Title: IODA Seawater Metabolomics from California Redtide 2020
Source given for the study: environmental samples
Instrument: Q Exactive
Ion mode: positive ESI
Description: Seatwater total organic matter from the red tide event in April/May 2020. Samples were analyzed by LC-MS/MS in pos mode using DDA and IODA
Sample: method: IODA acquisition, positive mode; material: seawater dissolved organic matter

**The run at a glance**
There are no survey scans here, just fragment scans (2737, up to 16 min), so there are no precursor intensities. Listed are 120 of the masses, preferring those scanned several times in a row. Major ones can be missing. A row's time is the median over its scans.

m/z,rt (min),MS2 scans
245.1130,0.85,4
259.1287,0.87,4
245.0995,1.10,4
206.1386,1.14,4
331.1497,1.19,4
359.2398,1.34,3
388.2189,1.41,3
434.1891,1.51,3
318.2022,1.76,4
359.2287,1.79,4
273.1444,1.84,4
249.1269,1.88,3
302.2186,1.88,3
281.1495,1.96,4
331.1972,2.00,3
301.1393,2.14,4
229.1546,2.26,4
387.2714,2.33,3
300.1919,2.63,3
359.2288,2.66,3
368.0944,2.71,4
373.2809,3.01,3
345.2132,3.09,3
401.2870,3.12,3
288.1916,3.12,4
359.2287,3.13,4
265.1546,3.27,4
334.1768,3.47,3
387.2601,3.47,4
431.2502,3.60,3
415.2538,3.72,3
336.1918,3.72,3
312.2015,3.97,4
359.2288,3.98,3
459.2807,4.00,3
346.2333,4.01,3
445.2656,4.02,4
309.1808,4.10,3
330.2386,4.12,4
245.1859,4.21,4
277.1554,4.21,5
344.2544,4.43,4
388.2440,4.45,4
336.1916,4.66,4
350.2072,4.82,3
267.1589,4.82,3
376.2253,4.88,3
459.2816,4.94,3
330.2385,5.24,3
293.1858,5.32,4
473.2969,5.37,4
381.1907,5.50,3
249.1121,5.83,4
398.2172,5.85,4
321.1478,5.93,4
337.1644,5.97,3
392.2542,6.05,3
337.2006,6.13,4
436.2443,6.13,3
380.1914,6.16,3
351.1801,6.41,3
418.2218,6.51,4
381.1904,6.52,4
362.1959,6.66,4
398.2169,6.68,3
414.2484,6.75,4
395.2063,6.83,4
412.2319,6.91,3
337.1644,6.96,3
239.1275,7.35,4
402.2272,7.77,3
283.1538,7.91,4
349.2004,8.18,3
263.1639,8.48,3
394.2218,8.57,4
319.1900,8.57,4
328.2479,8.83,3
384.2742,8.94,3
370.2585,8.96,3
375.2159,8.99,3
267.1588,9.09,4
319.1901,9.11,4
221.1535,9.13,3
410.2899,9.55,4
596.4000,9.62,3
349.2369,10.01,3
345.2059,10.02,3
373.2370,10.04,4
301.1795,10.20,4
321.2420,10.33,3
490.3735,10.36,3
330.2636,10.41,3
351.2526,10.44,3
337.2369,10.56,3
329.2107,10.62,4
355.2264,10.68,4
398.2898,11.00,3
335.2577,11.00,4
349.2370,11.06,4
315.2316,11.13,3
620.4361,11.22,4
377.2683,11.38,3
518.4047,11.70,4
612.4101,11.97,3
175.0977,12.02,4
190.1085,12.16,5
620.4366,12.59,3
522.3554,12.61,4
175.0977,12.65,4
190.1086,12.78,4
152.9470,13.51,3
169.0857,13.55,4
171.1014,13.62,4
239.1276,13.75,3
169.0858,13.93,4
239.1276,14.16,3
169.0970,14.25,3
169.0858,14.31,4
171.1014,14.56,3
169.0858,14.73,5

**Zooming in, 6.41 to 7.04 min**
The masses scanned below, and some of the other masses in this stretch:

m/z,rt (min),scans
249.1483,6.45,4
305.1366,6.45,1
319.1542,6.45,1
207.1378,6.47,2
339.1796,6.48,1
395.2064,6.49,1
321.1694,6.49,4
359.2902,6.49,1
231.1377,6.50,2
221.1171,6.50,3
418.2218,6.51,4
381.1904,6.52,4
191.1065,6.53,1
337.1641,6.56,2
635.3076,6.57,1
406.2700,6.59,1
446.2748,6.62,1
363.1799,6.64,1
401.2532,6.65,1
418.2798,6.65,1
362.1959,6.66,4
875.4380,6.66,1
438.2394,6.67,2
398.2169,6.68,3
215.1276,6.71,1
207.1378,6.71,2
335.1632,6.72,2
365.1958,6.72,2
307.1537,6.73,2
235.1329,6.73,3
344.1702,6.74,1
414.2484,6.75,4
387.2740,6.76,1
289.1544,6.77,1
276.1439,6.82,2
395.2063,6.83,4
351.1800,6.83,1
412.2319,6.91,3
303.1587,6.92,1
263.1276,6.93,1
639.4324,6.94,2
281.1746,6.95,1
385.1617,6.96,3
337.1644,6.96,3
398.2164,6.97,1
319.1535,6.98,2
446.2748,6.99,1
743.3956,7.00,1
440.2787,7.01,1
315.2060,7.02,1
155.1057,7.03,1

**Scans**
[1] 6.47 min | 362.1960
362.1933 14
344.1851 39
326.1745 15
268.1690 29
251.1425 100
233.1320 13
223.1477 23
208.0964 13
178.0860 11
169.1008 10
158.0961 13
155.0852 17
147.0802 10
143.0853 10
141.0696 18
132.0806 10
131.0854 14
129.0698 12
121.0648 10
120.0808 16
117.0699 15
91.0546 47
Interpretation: Composition C20H28NO5+; not identified further.
Peaks: m/z 362.1933 precursor; m/z 344.1851 C20H26NO4+; m/z 326.1745 C20H24NO3+; m/z 268.1690 C18H22NO+; m/z 251.1425 C18H19O+; m/z 233.1320 C18H17+; m/z 223.1477 C17H19+; m/z 208.0964 C11H14NO3+; m/z 178.0860 C10H12NO2+; m/z 169.1008 C13H13+; m/z 158.0961 C11H12N+; m/z 155.0852 C12H11+; m/z 147.0802 C10H11O+; m/z 143.0853 C11H11+; m/z 141.0696 C11H9+; m/z 132.0806 C9H10N+; m/z 129.0698 C10H9+; m/z 121.0648 C8H9O+; m/z 120.0808 C8H10N+; m/z 117.0699 C9H9+; m/z 91.0546 C7H7+

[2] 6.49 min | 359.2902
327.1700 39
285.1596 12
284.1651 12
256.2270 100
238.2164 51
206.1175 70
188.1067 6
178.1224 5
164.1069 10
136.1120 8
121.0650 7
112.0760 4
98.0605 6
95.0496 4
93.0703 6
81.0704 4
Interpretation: Candidate ion formulas, none certain: C19H39N2O4+, score 0.40. By mass alone: 136.1120 C9H14N+, 121.0650 C8H9O+, 98.0605 C5H8NO+, 93.0703 C7H9+.

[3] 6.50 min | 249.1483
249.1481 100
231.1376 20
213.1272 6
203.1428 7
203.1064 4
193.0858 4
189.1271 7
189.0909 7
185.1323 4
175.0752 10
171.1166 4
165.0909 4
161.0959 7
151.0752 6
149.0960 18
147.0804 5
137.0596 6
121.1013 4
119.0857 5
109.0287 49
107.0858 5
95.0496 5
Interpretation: C15H21O3+; most likely C15H20O3 as [M+H]+. No structure assigned.
Peaks: m/z 249.1481 precursor; m/z 231.1376 C15H19O2+; m/z 213.1272 C15H17O+; m/z 203.1428 C14H19O+; m/z 203.1064 C13H15O2+; m/z 193.0858 C11H13O3+; m/z 189.1271 C13H17O+; m/z 189.0909 C12H13O2+; m/z 185.1323 C14H17+; m/z 175.0752 C11H11O2+; m/z 171.1166 C13H15+; m/z 165.0909 C10H13O2+; m/z 161.0959 C11H13O+; m/z 151.0752 C9H11O2+; m/z 149.0960 C10H13O+; m/z 147.0804 C10H11O+; m/z 137.0596 C8H9O2+; m/z 119.0857 C9H11+; m/z 109.0287 C6H5O2+; m/z 107.0858 C8H11+; m/z 95.0496 C6H7O+

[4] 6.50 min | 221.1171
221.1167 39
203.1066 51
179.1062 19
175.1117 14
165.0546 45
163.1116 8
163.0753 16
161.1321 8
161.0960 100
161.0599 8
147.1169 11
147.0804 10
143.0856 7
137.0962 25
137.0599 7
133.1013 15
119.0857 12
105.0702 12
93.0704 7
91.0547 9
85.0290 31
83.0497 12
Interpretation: C13H17O3+; most likely C13H16O3 as [M+H]+. No structure assigned.
Peaks: m/z 221.1167 precursor; m/z 203.1066 C13H15O2+; m/z 179.1062 C11H15O2+; m/z 175.1117 C12H15O+; m/z 165.0546 C9H9O3+; m/z 163.1116 C11H15O+; m/z 163.0753 C10H11O2+; m/z 161.0960 C11H13O+; m/z 161.0599 C10H9O2+; m/z 147.1169 C11H15+; m/z 147.0804 C10H11O+; m/z 143.0856 C11H11+; m/z 137.0962 C9H13O+; m/z 137.0599 C8H9O2+; m/z 119.0857 C9H11+; m/z 105.0702 C8H9+; m/z 93.0704 C7H9+; m/z 91.0547 C7H7+; m/z 85.0290 C4H5O2+; m/z 83.0497 C5H7O+

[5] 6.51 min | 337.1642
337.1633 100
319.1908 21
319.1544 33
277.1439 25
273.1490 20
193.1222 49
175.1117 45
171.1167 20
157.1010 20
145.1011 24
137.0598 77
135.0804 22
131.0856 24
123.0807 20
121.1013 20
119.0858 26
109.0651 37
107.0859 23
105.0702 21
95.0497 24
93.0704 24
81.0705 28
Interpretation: C18H25O6+; most likely C18H24O6 as [M+H]+. No structure assigned.
Peaks: m/z 337.1633 precursor; m/z 319.1544 C18H23O5+; m/z 277.1439 C16H21O4+; m/z 273.1490 C17H21O3+; m/z 193.1222 C12H17O2+; m/z 175.1117 C12H15O+; m/z 171.1167 C13H15+; m/z 157.1010 C12H13+; m/z 137.0598 C8H9O2+; m/z 119.0858 C9H11+; m/z 109.0651 C7H9O+; m/z 107.0859 C8H11+; m/z 105.0702 C8H9+; m/z 95.0497 C6H7O+; m/z 93.0704 C7H9+; m/z 81.0705 C6H9+

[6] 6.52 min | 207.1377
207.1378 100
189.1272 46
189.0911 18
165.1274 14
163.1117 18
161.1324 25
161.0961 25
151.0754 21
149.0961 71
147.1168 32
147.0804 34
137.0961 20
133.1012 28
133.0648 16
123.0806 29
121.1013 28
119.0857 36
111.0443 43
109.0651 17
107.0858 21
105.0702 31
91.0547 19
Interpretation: C13H19O2+; most likely C13H18O2 as [M+H]+. No structure assigned.
Structure candidates for C13H18O2 [M+H]+, most likely first: 4-Oxo-b-ionone, CC(=O)C=CC1=C(C)C(=O)CCC1(C)C (7%); CC1=CCC2(O1)C(C)=CC(=O)CC2(C)C (6%); 3,5,5-trimethyl-4-[(E)-3-oxobut-1-enyl]cyclohex-3-en-1-one, CC(=O)C=CC1=C(C)CC(=O)CC1(C)C (5%); not listed (82%)
Peaks: m/z 207.1378 precursor; m/z 189.1272 C13H17O+; m/z 165.1274 C11H17O+; m/z 163.1117 C11H15O+; m/z 161.1324 C12H17+; m/z 161.0961 C11H13O+; m/z 151.0754 C9H11O2+; m/z 149.0961 C10H13O+; m/z 147.1168 C11H15+; m/z 147.0804 C10H11O+; m/z 137.0961 C9H13O+; m/z 133.0648 C9H9O+; m/z 119.0857 C9H11+; m/z 111.0443 C6H7O2+; m/z 109.0651 C7H9O+; m/z 107.0858 C8H11+; m/z 105.0702 C8H9+; m/z 91.0547 C7H7+

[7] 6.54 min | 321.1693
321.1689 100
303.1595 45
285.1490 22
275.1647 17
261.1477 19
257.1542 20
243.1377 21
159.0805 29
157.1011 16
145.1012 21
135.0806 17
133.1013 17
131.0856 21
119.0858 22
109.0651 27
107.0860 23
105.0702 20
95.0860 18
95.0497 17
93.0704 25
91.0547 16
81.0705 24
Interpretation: Composition C18H25O5+; not identified further.
Peaks: m/z 321.1689 precursor; m/z 303.1595 C18H23O4+; m/z 285.1490 C18H21O3+; m/z 275.1647 C17H23O3+; m/z 261.1477 C16H21O3+; m/z 257.1542 C17H21O2+; m/z 243.1377 C16H19O2+; m/z 159.0805 C11H11O+; m/z 157.1011 C12H13+; m/z 119.0858 C9H11+; m/z 109.0651 C7H9O+; m/z 107.0860 C8H11+; m/z 105.0702 C8H9+; m/z 95.0860 C7H11+; m/z 95.0497 C6H7O+; m/z 93.0704 C7H9+; m/z 91.0547 C7H7+; m/z 81.0705 C6H9+

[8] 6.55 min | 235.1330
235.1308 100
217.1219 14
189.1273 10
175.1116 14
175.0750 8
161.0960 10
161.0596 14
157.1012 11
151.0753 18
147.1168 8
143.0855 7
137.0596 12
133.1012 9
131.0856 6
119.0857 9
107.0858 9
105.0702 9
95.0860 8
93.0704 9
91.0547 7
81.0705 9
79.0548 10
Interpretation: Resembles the [M+H]+ spectrum of parthenolide (C=C1C(=O)OC2C1CCC(C)=CCCC1(C)OC21, m/z 249.1485); the precursor differs by -CH2. That gives C14H18O3 ([M+H]+). The formula is firmer than the structure.
Peaks: m/z 235.1308 precursor; m/z 217.1219 C14H17O2+; m/z 189.1273 C13H17O+; m/z 175.1116 C12H15O+; m/z 175.0750 C11H11O2+; m/z 161.0960 C11H13O+; m/z 161.0596 C10H9O2+; m/z 157.1012 C12H13+; m/z 151.0753 C9H11O2+; m/z 147.1168 C11H15+; m/z 143.0855 C11H11+; m/z 137.0596 C8H9O2+; m/z 119.0857 C9H11+; m/z 107.0858 C8H11+; m/z 105.0702 C8H9+; m/z 95.0860 C7H11+; m/z 93.0704 C7H9+; m/z 91.0547 C7H7+; m/z 81.0705 C6H9+; m/z 79.0548 C6H7+

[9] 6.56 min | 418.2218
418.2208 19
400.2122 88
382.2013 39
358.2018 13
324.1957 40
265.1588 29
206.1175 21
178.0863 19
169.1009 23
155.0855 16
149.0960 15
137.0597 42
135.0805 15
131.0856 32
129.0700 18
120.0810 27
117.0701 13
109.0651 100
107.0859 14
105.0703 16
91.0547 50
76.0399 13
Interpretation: Composition C23H32NO6+; not identified further.
Peaks: m/z 418.2208 precursor; m/z 400.2122 C23H30NO5+; m/z 382.2013 C23H28NO4+; m/z 358.2018 C21H28NO4+; m/z 324.1957 C21H26NO2+; m/z 265.1588 C19H21O+; m/z 206.1175 C12H16NO2+; m/z 178.0863 C10H12NO2+; m/z 169.1009 C13H13+; m/z 155.0855 C12H11+; m/z 149.0960 C10H13O+; m/z 137.0597 C8H9O2+; m/z 129.0700 C10H9+; m/z 120.0810 C8H10N+; m/z 117.0701 C9H9+; m/z 109.0651 C7H9O+; m/z 107.0859 C8H11+; m/z 105.0703 C8H9+; m/z 91.0547 C7H7+; m/z 76.0399 C2H6NO2+

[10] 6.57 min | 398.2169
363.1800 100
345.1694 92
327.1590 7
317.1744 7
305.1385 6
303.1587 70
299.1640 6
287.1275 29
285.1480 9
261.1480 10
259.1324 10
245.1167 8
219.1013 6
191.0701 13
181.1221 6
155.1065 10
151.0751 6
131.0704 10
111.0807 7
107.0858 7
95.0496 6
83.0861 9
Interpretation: C20H32NO7+; most likely C20H28O7 as [M+NH4]+. No structure assigned.
Peaks: m/z 363.1800 C20H27O6+; m/z 345.1694 C20H25O5+; m/z 327.1590 C20H23O4+; m/z 317.1744 C19H25O4+; m/z 305.1385 C17H21O5+; m/z 303.1587 C18H23O4+; m/z 299.1640 C19H23O3+; m/z 287.1275 C17H19O4+; m/z 285.1480 C18H21O3+; m/z 261.1480 C16H21O3+; m/z 219.1013 C13H15O3+; m/z 191.0701 C11H11O3+; m/z 181.1221 C11H17O2+; m/z 155.1065 C9H15O2+; m/z 151.0751 C9H11O2+; m/z 131.0704 C6H11O3+; m/z 111.0807 C7H11O+; m/z 107.0858 C8H11+; m/z 95.0496 C6H7O+; m/z 83.0861 C6H11+

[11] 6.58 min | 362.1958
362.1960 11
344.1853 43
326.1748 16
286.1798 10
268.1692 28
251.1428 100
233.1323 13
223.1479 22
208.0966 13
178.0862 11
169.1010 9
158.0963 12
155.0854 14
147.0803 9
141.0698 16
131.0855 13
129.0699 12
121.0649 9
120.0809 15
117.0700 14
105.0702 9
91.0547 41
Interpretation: Composition C20H28NO5+; not identified further.
Peaks: m/z 362.1960 precursor; m/z 344.1853 C20H26NO4+; m/z 326.1748 C20H24NO3+; m/z 286.1798 C18H24NO2+; m/z 268.1692 C18H22NO+; m/z 251.1428 C18H19O+; m/z 233.1323 C18H17+; m/z 223.1479 C17H19+; m/z 208.0966 C11H14NO3+; m/z 178.0862 C10H12NO2+; m/z 169.1010 C13H13+; m/z 158.0963 C11H12N+; m/z 155.0854 C12H11+; m/z 147.0803 C10H11O+; m/z 141.0698 C11H9+; m/z 129.0699 C10H9+; m/z 121.0649 C8H9O+; m/z 120.0809 C8H10N+; m/z 117.0700 C9H9+; m/z 105.0702 C8H9+; m/z 91.0547 C7H7+

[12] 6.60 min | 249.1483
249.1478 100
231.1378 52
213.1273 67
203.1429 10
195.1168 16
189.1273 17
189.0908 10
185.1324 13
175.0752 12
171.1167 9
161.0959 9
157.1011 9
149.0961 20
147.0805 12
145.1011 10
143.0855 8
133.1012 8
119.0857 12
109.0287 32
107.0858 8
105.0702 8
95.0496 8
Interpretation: C15H21O3+; most likely C15H20O3 as [M+H]+. No structure assigned.
Peaks: m/z 249.1478 precursor; m/z 231.1378 C15H19O2+; m/z 213.1273 C15H17O+; m/z 203.1429 C14H19O+; m/z 195.1168 C15H15+; m/z 189.1273 C13H17O+; m/z 189.0908 C12H13O2+; m/z 185.1324 C14H17+; m/z 175.0752 C11H11O2+; m/z 171.1167 C13H15+; m/z 161.0959 C11H13O+; m/z 157.1011 C12H13+; m/z 149.0961 C10H13O+; m/z 147.0805 C10H11O+; m/z 143.0855 C11H11+; m/z 119.0857 C9H11+; m/z 109.0287 C6H5O2+; m/z 107.0858 C8H11+; m/z 105.0702 C8H9+; m/z 95.0496 C6H7O+

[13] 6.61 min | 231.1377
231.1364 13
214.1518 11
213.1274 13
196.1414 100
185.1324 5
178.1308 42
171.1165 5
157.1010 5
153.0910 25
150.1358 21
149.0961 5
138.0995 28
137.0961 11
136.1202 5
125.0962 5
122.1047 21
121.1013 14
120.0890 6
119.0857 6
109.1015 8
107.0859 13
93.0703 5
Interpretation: Ion formula probably C15H19O2+. Some main peaks are unassigned, so the spectrum may be mixed.

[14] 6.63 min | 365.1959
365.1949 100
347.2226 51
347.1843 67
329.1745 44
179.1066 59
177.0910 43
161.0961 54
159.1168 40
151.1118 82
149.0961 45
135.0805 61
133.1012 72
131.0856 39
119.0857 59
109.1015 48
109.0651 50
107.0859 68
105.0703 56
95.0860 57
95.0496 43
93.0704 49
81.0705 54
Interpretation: Composition C20H29O6+; not identified further.
Peaks: m/z 365.1949 precursor; m/z 347.1843 C20H27O5+; m/z 329.1745 C20H25O4+; m/z 179.1066 C11H15O2+; m/z 177.0910 C11H13O2+; m/z 161.0961 C11H13O+; m/z 159.1168 C12H15+; m/z 151.1118 C10H15O+; m/z 149.0961 C10H13O+; m/z 119.0857 C9H11+; m/z 109.1015 C8H13+; m/z 109.0651 C7H9O+; m/z 107.0859 C8H11+; m/z 105.0703 C8H9+; m/z 95.0860 C7H11+; m/z 95.0496 C6H7O+; m/z 93.0704 C7H9+; m/z 81.0705 C6H9+

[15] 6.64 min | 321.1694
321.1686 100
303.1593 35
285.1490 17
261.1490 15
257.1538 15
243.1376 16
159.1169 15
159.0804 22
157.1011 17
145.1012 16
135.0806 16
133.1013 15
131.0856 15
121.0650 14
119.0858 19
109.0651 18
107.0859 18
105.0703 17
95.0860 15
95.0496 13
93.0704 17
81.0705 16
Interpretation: Level 3: related to the [M+H-H2O]+ ion of artemisinin, CC1CCC2C(C)C(=O)OC3OC4(C)CCC1C32OO4, with +C3H4O (+56.0262 Da). That gives C18H25O5+. Treat the relationship as a lead only.
Peaks: m/z 321.1686 precursor; m/z 303.1593 C18H23O4+; m/z 285.1490 C18H21O3+; m/z 261.1490 C16H21O3+; m/z 257.1538 C17H21O2+; m/z 243.1376 C16H19O2+; m/z 159.1169 C12H15+; m/z 159.0804 C11H11O+; m/z 121.0650 C8H9O+; m/z 119.0858 C9H11+; m/z 109.0651 C7H9O+; m/z 107.0859 C8H11+; m/z 105.0703 C8H9+; m/z 95.0860 C7H11+; m/z 95.0496 C6H7O+; m/z 93.0704 C7H9+; m/z 81.0705 C6H9+

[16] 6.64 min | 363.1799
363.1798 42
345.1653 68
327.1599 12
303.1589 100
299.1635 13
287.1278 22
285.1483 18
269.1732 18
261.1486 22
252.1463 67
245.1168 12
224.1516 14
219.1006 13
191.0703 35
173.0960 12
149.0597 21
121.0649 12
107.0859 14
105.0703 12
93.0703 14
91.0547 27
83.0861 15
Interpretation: Composition C20H27O6+; not identified further.
Peaks: m/z 363.1798 precursor; m/z 327.1599 C20H23O4+; m/z 303.1589 C18H23O4+; m/z 299.1635 C19H23O3+; m/z 287.1278 C17H19O4+; m/z 285.1483 C18H21O3+; m/z 261.1486 C16H21O3+; m/z 245.1168 C15H17O3+; m/z 191.0703 C11H11O3+; m/z 173.0960 C12H13O+; m/z 149.0597 C9H9O2+; m/z 121.0649 C8H9O+; m/z 107.0859 C8H11+; m/z 105.0703 C8H9+; m/z 93.0703 C7H9+; m/z 91.0547 C7H7+; m/z 83.0861 C6H11+

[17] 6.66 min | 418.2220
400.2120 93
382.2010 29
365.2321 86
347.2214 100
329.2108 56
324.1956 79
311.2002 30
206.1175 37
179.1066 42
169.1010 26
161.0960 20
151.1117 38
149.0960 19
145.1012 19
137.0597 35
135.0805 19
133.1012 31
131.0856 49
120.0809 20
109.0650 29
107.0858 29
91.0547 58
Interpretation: Composition C23H32NO6+; not identified further.
Peaks: m/z 400.2120 C23H30NO5+; m/z 382.2010 C23H28NO4+; m/z 347.2214 C21H31O4+; m/z 329.2108 C21H29O3+; m/z 324.1956 C21H26NO2+; m/z 311.2002 C21H27O2+; m/z 206.1175 C12H16NO2+; m/z 179.1066 C11H15O2+; m/z 169.1010 C13H13+; m/z 161.0960 C11H13O+; m/z 151.1117 C10H15O+; m/z 149.0960 C10H13O+; m/z 137.0597 C8H9O2+; m/z 120.0809 C8H10N+; m/z 109.0650 C7H9O+; m/z 107.0858 C8H11+; m/z 91.0547 C7H7+

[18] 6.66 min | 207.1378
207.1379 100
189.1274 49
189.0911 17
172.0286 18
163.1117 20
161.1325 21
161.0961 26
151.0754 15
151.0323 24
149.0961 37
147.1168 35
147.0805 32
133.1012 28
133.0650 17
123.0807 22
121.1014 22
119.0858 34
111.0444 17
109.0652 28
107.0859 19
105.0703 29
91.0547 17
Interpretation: C13H19O2+; most likely C13H18O2 as [M+H]+. No structure assigned.
Peaks: m/z 207.1379 precursor; m/z 189.1274 C13H17O+; m/z 163.1117 C11H15O+; m/z 161.1325 C12H17+; m/z 161.0961 C11H13O+; m/z 151.0754 C9H11O2+; m/z 149.0961 C10H13O+; m/z 147.1168 C11H15+; m/z 147.0805 C10H11O+; m/z 133.0650 C9H9O+; m/z 119.0858 C9H11+; m/z 111.0444 C6H7O2+; m/z 109.0652 C7H9O+; m/z 107.0859 C8H11+; m/z 105.0703 C8H9+; m/z 91.0547 C7H7+

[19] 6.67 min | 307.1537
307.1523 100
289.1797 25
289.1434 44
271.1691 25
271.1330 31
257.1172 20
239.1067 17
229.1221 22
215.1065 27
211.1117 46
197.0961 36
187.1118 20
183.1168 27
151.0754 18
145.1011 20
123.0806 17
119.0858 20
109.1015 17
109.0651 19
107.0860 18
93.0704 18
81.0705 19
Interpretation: Composition C17H23O5+; not identified further.
Peaks: m/z 307.1523 precursor; m/z 289.1434 C17H21O4+; m/z 271.1330 C17H19O3+; m/z 257.1172 C16H17O3+; m/z 239.1067 C16H15O2+; m/z 229.1221 C15H17O2+; m/z 215.1065 C14H15O2+; m/z 211.1117 C15H15O+; m/z 197.0961 C14H13O+; m/z 187.1118 C13H15O+; m/z 183.1168 C14H15+; m/z 151.0754 C9H11O2+; m/z 119.0858 C9H11+; m/z 109.1015 C8H13+; m/z 109.0651 C7H9O+; m/z 107.0860 C8H11+; m/z 93.0704 C7H9+; m/z 81.0705 C6H9+

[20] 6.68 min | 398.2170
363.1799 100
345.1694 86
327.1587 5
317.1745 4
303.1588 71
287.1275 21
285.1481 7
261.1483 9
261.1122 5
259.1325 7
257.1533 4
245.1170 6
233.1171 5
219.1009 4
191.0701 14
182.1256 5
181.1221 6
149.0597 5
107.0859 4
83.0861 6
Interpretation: C20H32NO7+; most likely C20H28O7 as [M+NH4]+. No structure assigned.
Peaks: m/z 363.1799 C20H27O6+; m/z 345.1694 C20H25O5+; m/z 327.1587 C20H23O4+; m/z 317.1745 C19H25O4+; m/z 303.1588 C18H23O4+; m/z 287.1275 C17H19O4+; m/z 285.1481 C18H21O3+; m/z 261.1483 C16H21O3+; m/z 257.1533 C17H21O2+; m/z 233.1171 C14H17O3+; m/z 219.1009 C13H15O3+; m/z 191.0701 C11H11O3+; m/z 181.1221 C11H17O2+; m/z 149.0597 C9H9O2+; m/z 107.0859 C8H11+; m/z 83.0861 C6H11+

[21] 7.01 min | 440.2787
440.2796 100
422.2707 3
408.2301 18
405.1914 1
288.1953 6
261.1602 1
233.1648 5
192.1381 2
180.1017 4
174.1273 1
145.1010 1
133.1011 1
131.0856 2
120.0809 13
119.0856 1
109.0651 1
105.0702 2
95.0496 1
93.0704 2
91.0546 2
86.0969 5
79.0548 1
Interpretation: By mass alone: 174.1273 C12H16N+, 120.0809 C8H10N+, 119.0856 C9H11+, 109.0651 C7H9O+, 105.0702 C8H9+, 95.0496 C6H7O+, 93.0704 C7H9+, 91.0546 C7H7+, 86.0969 C5H12N+, 79.0548 C6H7+.

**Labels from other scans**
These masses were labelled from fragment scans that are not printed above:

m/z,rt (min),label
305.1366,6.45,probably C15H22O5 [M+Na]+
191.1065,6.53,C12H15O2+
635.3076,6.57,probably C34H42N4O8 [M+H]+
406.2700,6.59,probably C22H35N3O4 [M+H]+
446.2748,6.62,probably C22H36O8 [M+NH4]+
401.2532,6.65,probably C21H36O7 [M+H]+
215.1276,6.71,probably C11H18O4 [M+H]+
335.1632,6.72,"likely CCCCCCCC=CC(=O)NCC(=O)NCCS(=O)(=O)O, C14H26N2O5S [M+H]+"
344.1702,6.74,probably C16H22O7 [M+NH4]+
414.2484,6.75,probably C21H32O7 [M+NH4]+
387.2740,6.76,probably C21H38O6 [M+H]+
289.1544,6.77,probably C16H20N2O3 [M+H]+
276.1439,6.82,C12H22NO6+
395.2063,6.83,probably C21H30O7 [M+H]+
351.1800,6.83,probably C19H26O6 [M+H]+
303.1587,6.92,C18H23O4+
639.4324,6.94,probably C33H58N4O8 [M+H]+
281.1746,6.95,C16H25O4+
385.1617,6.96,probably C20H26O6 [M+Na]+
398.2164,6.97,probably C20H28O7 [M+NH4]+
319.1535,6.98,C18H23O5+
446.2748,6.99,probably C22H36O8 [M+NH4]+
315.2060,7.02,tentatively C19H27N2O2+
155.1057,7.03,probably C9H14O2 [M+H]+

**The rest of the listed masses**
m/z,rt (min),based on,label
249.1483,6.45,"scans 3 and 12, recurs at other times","probably C15H20O3 [M+H]+ (perhaps background, or a peak's tail)"
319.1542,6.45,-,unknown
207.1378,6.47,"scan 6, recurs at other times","probably C13H18O2 [M+H]+ (perhaps background, or a peak's tail)"
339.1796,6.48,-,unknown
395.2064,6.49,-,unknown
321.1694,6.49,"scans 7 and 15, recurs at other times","C18H25O5+ (perhaps background, or a peak's tail)"
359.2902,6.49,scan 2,unknown
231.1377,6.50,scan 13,tentatively C15H19O2+ (the spectrum may be mixed)
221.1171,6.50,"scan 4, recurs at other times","probably C13H16O3 [M+H]+ (perhaps background, or a peak's tail)"
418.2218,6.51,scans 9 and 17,C23H32NO6+
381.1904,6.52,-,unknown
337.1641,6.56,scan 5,probably C18H24O6 [M+H]+
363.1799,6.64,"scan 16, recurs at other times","C20H27O6+ (perhaps background, or a peak's tail)"
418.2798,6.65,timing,probably [M+NH4]+ of the molecule that gives 401.2532 (C21H36O7)
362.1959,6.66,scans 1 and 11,C20H28NO5+
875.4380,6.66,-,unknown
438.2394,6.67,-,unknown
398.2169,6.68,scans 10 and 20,probably C20H28O7 [M+NH4]+
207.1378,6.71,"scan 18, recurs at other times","probably C13H18O2 [M+H]+ (perhaps background, or a peak's tail)"
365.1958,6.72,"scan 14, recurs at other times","C20H29O6+ (perhaps background, or a peak's tail)"
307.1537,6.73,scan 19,C17H23O5+
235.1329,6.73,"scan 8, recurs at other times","probably C14H18O3 [M+H]+ (perhaps background, or a peak's tail)"
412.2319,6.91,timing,probably [M+NH4]+ of the molecule that gives 395.2063 (C21H30O7)
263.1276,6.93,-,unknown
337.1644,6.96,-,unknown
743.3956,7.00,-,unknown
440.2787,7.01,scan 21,unknown

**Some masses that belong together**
- At 6.65 min, 2 masses probably come from one molecule, C21H36O7: 401.2532 [M+H]+ and 418.2798 [M+NH4]+.
- At 6.83 min, 2 masses probably come from one molecule, C21H30O7: 395.2063 [M+H]+ and 412.2319 [M+NH4]+.